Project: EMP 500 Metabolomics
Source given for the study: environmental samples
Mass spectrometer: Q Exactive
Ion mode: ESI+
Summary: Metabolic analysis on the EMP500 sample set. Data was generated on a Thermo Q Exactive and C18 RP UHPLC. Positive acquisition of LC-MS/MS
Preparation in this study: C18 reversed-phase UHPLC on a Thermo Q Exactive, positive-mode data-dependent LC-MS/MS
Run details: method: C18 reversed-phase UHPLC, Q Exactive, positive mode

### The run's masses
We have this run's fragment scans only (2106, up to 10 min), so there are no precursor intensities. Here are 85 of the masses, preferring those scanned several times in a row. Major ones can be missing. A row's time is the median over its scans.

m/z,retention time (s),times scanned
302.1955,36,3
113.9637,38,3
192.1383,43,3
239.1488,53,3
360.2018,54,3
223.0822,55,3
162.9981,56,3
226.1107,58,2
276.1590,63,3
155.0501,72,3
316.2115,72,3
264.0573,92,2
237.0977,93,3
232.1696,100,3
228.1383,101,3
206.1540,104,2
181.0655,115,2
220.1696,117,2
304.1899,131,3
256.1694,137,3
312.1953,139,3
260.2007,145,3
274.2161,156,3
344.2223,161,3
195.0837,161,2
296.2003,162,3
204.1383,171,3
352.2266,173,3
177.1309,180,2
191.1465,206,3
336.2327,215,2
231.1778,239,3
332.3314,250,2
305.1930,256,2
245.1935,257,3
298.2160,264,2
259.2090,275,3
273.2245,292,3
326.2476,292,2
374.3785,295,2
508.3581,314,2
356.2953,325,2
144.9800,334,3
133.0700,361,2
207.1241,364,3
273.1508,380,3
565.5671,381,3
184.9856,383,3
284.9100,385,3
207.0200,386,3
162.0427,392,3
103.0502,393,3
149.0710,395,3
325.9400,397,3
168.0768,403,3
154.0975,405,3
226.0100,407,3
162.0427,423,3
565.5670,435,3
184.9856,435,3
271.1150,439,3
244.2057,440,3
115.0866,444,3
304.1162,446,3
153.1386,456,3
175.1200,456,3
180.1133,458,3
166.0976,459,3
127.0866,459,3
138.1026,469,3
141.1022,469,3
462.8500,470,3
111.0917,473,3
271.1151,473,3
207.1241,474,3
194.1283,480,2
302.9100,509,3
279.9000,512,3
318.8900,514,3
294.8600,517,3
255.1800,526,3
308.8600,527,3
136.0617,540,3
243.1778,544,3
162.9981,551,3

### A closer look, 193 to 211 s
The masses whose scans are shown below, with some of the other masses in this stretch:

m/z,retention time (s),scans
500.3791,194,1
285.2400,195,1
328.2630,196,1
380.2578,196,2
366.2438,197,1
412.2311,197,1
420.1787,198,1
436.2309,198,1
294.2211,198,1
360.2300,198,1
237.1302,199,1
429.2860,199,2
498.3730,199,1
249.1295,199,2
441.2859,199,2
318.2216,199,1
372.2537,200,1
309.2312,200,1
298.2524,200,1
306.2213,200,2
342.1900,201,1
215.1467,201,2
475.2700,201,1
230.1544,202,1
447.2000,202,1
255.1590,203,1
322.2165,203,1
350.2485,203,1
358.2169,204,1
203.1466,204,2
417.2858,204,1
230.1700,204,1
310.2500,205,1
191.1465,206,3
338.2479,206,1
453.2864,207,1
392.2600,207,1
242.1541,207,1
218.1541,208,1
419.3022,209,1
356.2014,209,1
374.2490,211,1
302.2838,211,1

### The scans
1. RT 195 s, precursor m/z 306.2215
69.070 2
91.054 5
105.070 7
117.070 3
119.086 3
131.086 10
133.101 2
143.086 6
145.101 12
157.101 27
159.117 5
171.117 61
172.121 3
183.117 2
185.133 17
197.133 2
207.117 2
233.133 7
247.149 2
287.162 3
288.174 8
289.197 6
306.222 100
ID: Composition C22H28N+; not identified further.
Assigned peaks: m/z 91.054 C7H7+; m/z 105.070 C8H9+; m/z 117.070 C9H9+; m/z 119.086 C9H11+; m/z 131.086 C10H11+; m/z 143.086 C11H11+; m/z 145.101 C11H13+; m/z 157.101 C12H13+; m/z 159.117 C12H15+; m/z 171.117 C13H15+; m/z 185.133 C14H17+; m/z 233.133 C18H17+ (C4H11N lost); m/z 289.197 C22H25+ (NH3 lost); m/z 306.222 precursor

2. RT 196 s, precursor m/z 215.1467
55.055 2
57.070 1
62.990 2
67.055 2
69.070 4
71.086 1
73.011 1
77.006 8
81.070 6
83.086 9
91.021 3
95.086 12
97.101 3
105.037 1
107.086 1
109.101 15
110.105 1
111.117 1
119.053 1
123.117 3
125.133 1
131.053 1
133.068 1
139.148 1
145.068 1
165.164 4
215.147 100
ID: Likely formula C12H22OS ([M+H]+, ion C12H23OS+).
Assigned peaks: m/z 55.055 C4H7+; m/z 57.070 C4H9+; m/z 62.990 CH3OS+; m/z 67.055 C5H7+; m/z 69.070 C5H9+; m/z 71.086 C5H11+; m/z 73.011 C3H5S+; m/z 77.006 C2H5OS+; m/z 81.070 C6H9+; m/z 83.086 C6H11+; m/z 91.021 C3H7OS+; m/z 95.086 C7H11+; m/z 97.101 C7H13+; m/z 105.037 C4H9OS+; m/z 107.086 C8H11+; m/z 109.101 C8H13+; m/z 111.117 C8H15+; m/z 119.053 C5H11OS+ (C7H12 lost); m/z 123.117 C9H15+ (C3H8OS lost); m/z 125.133 C9H17+ (C3H6OS lost); m/z 133.068 C6H13OS+ (C6H10 lost); m/z 139.148 C10H19+ (C2H4OS lost); m/z 165.164 C12H21+ (H2OS lost); m/z 215.147 precursor

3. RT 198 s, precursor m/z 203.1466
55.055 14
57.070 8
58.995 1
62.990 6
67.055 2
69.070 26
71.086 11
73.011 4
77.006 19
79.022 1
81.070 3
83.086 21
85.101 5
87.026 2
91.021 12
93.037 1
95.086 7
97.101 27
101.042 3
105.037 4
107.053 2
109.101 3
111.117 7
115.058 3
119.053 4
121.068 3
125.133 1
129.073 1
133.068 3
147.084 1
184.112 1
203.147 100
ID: Likely formula C11H22OS ([M+H]+, ion C11H23OS+).
Assigned peaks: m/z 55.055 C4H7+; m/z 57.070 C4H9+; m/z 58.995 C2H3S+; m/z 62.990 CH3OS+; m/z 67.055 C5H7+; m/z 69.070 C5H9+; m/z 71.086 C5H11+; m/z 73.011 C3H5S+; m/z 77.006 C2H5OS+; m/z 81.070 C6H9+; m/z 83.086 C6H11+; m/z 85.101 C6H13+; m/z 87.026 C4H7S+; m/z 91.021 C3H7OS+; m/z 93.037 C3H9OS+; m/z 95.086 C7H11+; m/z 97.101 C7H13+; m/z 101.042 C5H9S+; m/z 105.037 C4H9OS+ (C7H14 lost); m/z 107.053 C4H11OS+ (C7H12 lost); m/z 109.101 C8H13+; m/z 111.117 C8H15+ (C3H8OS lost); m/z 115.058 C6H11S+ (C5H12O lost); m/z 119.053 C5H11OS+ (C6H12 lost); m/z 121.068 C5H13OS+ (C6H10 lost); m/z 129.073 C7H13S+ (C4H10O lost); m/z 133.068 C6H13OS+ (C5H10 lost); m/z 147.084 C7H15OS+ (C4H8 lost); m/z 203.147 precursor

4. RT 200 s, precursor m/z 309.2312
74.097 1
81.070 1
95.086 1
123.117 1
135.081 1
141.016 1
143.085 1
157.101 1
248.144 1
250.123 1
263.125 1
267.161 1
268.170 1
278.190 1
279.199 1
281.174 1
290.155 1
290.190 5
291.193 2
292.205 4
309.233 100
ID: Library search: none. No formula scored well. Neutral losses: NH3 to 292.205, CH5N to 278.190. By mass alone: 157.101 C12H13+, 143.085 C11H11+, 123.117 C9H15+, 95.086 C7H11+, 81.070 C6H9+, 74.097 C4H12N+.

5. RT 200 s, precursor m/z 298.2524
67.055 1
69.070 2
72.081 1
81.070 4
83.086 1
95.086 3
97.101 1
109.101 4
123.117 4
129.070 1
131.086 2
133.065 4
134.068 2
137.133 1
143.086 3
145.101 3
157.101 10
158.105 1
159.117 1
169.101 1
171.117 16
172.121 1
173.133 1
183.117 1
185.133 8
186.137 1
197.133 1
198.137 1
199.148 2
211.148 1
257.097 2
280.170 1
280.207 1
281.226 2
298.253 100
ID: Best ion formula, uncertain: C21H32N+.
Assigned peaks: m/z 67.055 C5H7+; m/z 69.070 C5H9+; m/z 72.081 C4H10N+; m/z 81.070 C6H9+; m/z 83.086 C6H11+; m/z 95.086 C7H11+; m/z 97.101 C7H13+; m/z 109.101 C8H13+; m/z 123.117 C9H15+; m/z 129.070 C10H9+; m/z 131.086 C10H11+; m/z 137.133 C10H17+; m/z 143.086 C11H11+; m/z 145.101 C11H13+; m/z 157.101 C12H13+; m/z 159.117 C12H15+; m/z 171.117 C13H15+; m/z 185.133 C14H17+; m/z 197.133 C15H17+; m/z 199.148 C15H19+ (C6H13N lost); m/z 211.148 C16H19+ (C5H13N lost); m/z 281.226 C21H29+ (NH3 lost); m/z 298.253 precursor

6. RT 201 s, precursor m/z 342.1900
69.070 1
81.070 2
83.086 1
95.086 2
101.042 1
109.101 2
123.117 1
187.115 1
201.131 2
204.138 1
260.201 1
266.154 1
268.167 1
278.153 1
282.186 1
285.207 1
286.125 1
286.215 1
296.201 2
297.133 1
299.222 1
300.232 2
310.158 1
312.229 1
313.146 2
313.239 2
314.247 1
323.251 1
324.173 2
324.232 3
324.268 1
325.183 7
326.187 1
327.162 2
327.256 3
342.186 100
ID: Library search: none. No formula scored well. Neutral losses: C2H7N to 297.133. By mass alone: 123.117 C9H15+, 109.101 C8H13+, 95.086 C7H11+, 83.086 C6H11+, 81.070 C6H9+, 69.070 C5H9+.

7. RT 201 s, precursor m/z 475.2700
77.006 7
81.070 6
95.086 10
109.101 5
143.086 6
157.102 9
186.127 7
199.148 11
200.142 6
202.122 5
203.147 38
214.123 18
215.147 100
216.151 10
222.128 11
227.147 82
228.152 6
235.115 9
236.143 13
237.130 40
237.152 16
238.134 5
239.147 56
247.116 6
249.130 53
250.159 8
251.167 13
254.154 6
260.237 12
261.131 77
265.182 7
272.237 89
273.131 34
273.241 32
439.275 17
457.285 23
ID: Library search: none. No formula scored well. By mass alone: 157.102 C12H13+, 143.086 C11H11+, 109.101 C8H13+, 95.086 C7H11+, 81.070 C6H9+.

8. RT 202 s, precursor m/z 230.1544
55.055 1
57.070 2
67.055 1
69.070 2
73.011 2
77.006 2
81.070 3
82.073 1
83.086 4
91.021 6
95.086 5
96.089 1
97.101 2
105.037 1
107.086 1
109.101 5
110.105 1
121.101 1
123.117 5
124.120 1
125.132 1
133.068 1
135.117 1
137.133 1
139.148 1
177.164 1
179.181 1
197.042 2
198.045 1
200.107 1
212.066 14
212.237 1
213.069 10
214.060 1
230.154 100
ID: Composition C15H20NO+; not identified further. A better scan would help confirm this.

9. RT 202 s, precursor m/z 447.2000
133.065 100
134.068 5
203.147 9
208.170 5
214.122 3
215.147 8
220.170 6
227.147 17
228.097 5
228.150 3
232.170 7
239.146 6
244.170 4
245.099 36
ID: Best ion formula, uncertain: C24H31O8+. A better scan would help confirm this.
Ranked candidates for C24H30O8 [M+H]+: 0.07 COc1ccc(C2OC3COC(c4ccc(C)c(C)c4)OC3C(C(O)CO)O2)cc1OC; 0.05 COc1ccc(C2OCC3OC(c4ccc(C)c(C)c4)OC(C(O)CO)C3O2)cc1OC; 0.88 not listed
Assigned peaks: m/z 133.065 C9H9O+

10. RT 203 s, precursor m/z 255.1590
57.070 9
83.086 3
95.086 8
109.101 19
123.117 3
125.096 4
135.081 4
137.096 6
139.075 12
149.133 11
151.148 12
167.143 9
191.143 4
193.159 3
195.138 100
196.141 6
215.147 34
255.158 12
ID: Likely formula C14H22O4 ([M+H]+, ion C14H23O4+).
Assigned peaks: m/z 57.070 C4H9+; m/z 95.086 C7H11+; m/z 109.101 C8H13+; m/z 125.096 C8H13O+; m/z 137.096 C9H13O+; m/z 139.075 C8H11O2+; m/z 149.133 C11H17+; m/z 151.148 C11H19+; m/z 167.143 C11H19O+ (C3H4O3 lost); m/z 191.143 C13H19O+ (CH2O2 + H2O lost); m/z 195.138 C12H19O2+ (C2H4O2 lost); m/z 255.158 precursor

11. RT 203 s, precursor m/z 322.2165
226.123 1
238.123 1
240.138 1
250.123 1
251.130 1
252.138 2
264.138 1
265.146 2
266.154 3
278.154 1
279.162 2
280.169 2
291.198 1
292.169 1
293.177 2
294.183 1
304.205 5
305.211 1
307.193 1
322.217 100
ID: Composition C22H28NO+; not identified further.
Assigned peaks: m/z 226.123 C15H16NO+ (C7H12 lost); m/z 238.123 C16H16NO+ (C6H12 lost); m/z 240.138 C16H18NO+ (C6H10 lost); m/z 250.123 C17H16NO+ (C5H12 lost); m/z 251.130 C17H17NO+•; m/z 252.138 C17H18NO+ (C5H10 lost); m/z 264.138 C18H18NO+ (C4H10 lost); m/z 265.146 C18H19NO+•; m/z 266.154 C18H20NO+ (C4H8 lost); m/z 278.154 C19H20NO+ (C3H8 lost); m/z 279.162 C19H21NO+•; m/z 280.169 C19H22NO+ (C3H6 lost); m/z 291.198 C21H25N+•; m/z 292.169 C20H22NO+ (C2H6 lost); m/z 293.177 C20H23NO+•; m/z 304.205 C22H26N+ (H2O lost); m/z 307.193 C21H25NO+•; m/z 322.217 precursor

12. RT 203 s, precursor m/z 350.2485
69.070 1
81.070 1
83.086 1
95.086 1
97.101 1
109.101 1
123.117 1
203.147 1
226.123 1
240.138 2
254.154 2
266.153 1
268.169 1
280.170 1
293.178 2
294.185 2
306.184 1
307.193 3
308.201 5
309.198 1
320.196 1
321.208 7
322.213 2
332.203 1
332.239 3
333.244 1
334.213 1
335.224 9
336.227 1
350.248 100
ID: Likely formula C24H31NO ([M+H]+, ion C24H32NO+).
Assigned peaks: m/z 69.070 C5H9+; m/z 81.070 C6H9+; m/z 83.086 C6H11+; m/z 95.086 C7H11+; m/z 97.101 C7H13+; m/z 109.101 C8H13+; m/z 123.117 C9H15+; m/z 226.123 C15H16NO+; m/z 240.138 C16H18NO+; m/z 254.154 C17H20NO+ (C7H12 lost); m/z 266.153 C18H20NO+ (C6H12 lost); m/z 268.169 C18H22NO+ (C6H10 lost); m/z 280.170 C19H22NO+ (C5H10 lost); m/z 293.178 C20H23NO+•; m/z 294.185 C20H24NO+ (C4H8 lost); m/z 306.184 C21H24NO+ (C3H8 lost); m/z 307.193 C21H25NO+•; m/z 308.201 C21H26NO+ (C3H6 lost); m/z 321.208 C22H27NO+•; m/z 332.239 C24H30N+ (H2O lost); m/z 335.224 C23H29NO+•; m/z 350.248 precursor

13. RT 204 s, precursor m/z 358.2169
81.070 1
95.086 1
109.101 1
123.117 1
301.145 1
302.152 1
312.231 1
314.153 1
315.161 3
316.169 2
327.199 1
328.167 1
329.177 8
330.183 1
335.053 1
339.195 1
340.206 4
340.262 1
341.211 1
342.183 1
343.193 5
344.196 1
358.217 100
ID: Best ion formula, uncertain: C25H28NO+.
Assigned peaks: m/z 81.070 C6H9+; m/z 95.086 C7H11+; m/z 109.101 C8H13+; m/z 123.117 C9H15+; m/z 301.145 C21H19NO+•; m/z 314.153 C22H20NO+ (C3H8 lost); m/z 315.161 C22H21NO+•; m/z 316.169 C22H22NO+ (C3H6 lost); m/z 327.199 C24H25N+•; m/z 329.177 C23H23NO+•; m/z 340.206 C25H26N+ (H2O lost); m/z 343.193 C24H25NO+•; m/z 358.217 precursor

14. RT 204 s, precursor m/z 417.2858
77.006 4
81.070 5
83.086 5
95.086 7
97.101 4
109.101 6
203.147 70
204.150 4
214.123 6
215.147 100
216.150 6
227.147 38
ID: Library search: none. No formula scored well. By mass alone: 109.101 C8H13+, 95.086 C7H11+, 83.086 C6H11+.

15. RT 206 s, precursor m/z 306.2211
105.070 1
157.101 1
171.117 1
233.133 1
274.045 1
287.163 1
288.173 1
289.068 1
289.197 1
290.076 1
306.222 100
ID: Composition C22H28N+; not identified further. A better scan would help confirm this.

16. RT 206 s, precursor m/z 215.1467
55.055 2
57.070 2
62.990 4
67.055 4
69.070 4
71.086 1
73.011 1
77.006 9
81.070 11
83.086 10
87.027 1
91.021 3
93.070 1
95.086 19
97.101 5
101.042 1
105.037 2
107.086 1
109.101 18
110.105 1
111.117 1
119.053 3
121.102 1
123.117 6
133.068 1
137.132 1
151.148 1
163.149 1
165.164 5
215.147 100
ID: Likely formula C12H22OS ([M+H]+, ion C12H23OS+).
Assigned peaks: m/z 55.055 C4H7+; m/z 57.070 C4H9+; m/z 62.990 CH3OS+; m/z 67.055 C5H7+; m/z 69.070 C5H9+; m/z 71.086 C5H11+; m/z 73.011 C3H5S+; m/z 77.006 C2H5OS+; m/z 81.070 C6H9+; m/z 83.086 C6H11+; m/z 91.021 C3H7OS+; m/z 93.070 C7H9+; m/z 95.086 C7H11+; m/z 97.101 C7H13+; m/z 105.037 C4H9OS+; m/z 107.086 C8H11+; m/z 109.101 C8H13+; m/z 111.117 C8H15+; m/z 119.053 C5H11OS+ (C7H12 lost); m/z 121.102 C9H13+; m/z 123.117 C9H15+ (C3H8OS lost); m/z 151.148 C11H19+ (CH4OS lost); m/z 163.149 C12H19+; m/z 165.164 C12H21+ (H2OS lost); m/z 215.147 precursor

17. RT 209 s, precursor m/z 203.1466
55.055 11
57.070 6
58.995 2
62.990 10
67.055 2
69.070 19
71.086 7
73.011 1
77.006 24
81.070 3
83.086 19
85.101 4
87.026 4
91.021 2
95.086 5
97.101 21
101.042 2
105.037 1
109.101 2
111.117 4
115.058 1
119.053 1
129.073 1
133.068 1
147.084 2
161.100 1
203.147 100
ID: Likely formula C11H22OS ([M+H]+, ion C11H23OS+).
Assigned peaks: m/z 55.055 C4H7+; m/z 57.070 C4H9+; m/z 58.995 C2H3S+; m/z 62.990 CH3OS+; m/z 67.055 C5H7+; m/z 69.070 C5H9+; m/z 71.086 C5H11+; m/z 73.011 C3H5S+; m/z 77.006 C2H5OS+; m/z 81.070 C6H9+; m/z 83.086 C6H11+; m/z 85.101 C6H13+; m/z 87.026 C4H7S+; m/z 91.021 C3H7OS+; m/z 95.086 C7H11+; m/z 97.101 C7H13+; m/z 101.042 C5H9S+; m/z 105.037 C4H9OS+ (C7H14 lost); m/z 109.101 C8H13+; m/z 111.117 C8H15+ (C3H8OS lost); m/z 115.058 C6H11S+ (C5H12O lost); m/z 129.073 C7H13S+ (C4H10O lost); m/z 147.084 C7H15OS+ (C4H8 lost); m/z 161.100 C8H17OS+ (C3H6 lost); m/z 203.147 precursor

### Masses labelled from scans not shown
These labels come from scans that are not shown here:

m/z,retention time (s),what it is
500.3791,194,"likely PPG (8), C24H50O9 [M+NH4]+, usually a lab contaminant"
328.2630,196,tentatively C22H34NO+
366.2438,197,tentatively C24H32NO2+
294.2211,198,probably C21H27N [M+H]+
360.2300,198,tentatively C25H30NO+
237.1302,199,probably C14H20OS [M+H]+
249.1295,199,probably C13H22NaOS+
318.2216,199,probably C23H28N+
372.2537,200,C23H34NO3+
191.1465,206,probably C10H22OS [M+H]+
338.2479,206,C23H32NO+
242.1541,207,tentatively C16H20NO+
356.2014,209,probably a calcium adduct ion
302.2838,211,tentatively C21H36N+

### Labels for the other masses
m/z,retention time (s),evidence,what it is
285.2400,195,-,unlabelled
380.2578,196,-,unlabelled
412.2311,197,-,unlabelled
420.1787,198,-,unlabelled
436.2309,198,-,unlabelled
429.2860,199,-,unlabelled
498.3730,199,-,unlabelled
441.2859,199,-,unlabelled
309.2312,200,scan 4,unlabelled
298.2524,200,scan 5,tentatively C21H32N+
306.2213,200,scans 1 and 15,C22H28N+
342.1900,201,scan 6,unlabelled
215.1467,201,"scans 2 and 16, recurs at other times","probably C12H22OS [M+H]+ (perhaps background, or a peak's tail)"
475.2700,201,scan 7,unlabelled
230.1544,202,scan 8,probably C15H20NO+
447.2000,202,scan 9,tentatively C24H31O8+
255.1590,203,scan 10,probably C14H22O4 [M+H]+
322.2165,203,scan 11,C22H28NO+
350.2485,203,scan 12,probably C24H31NO [M+H]+
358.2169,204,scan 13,tentatively C25H28NO+
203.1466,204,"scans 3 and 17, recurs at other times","probably C11H22OS [M+H]+ (perhaps background, or a peak's tail)"
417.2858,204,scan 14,unlabelled
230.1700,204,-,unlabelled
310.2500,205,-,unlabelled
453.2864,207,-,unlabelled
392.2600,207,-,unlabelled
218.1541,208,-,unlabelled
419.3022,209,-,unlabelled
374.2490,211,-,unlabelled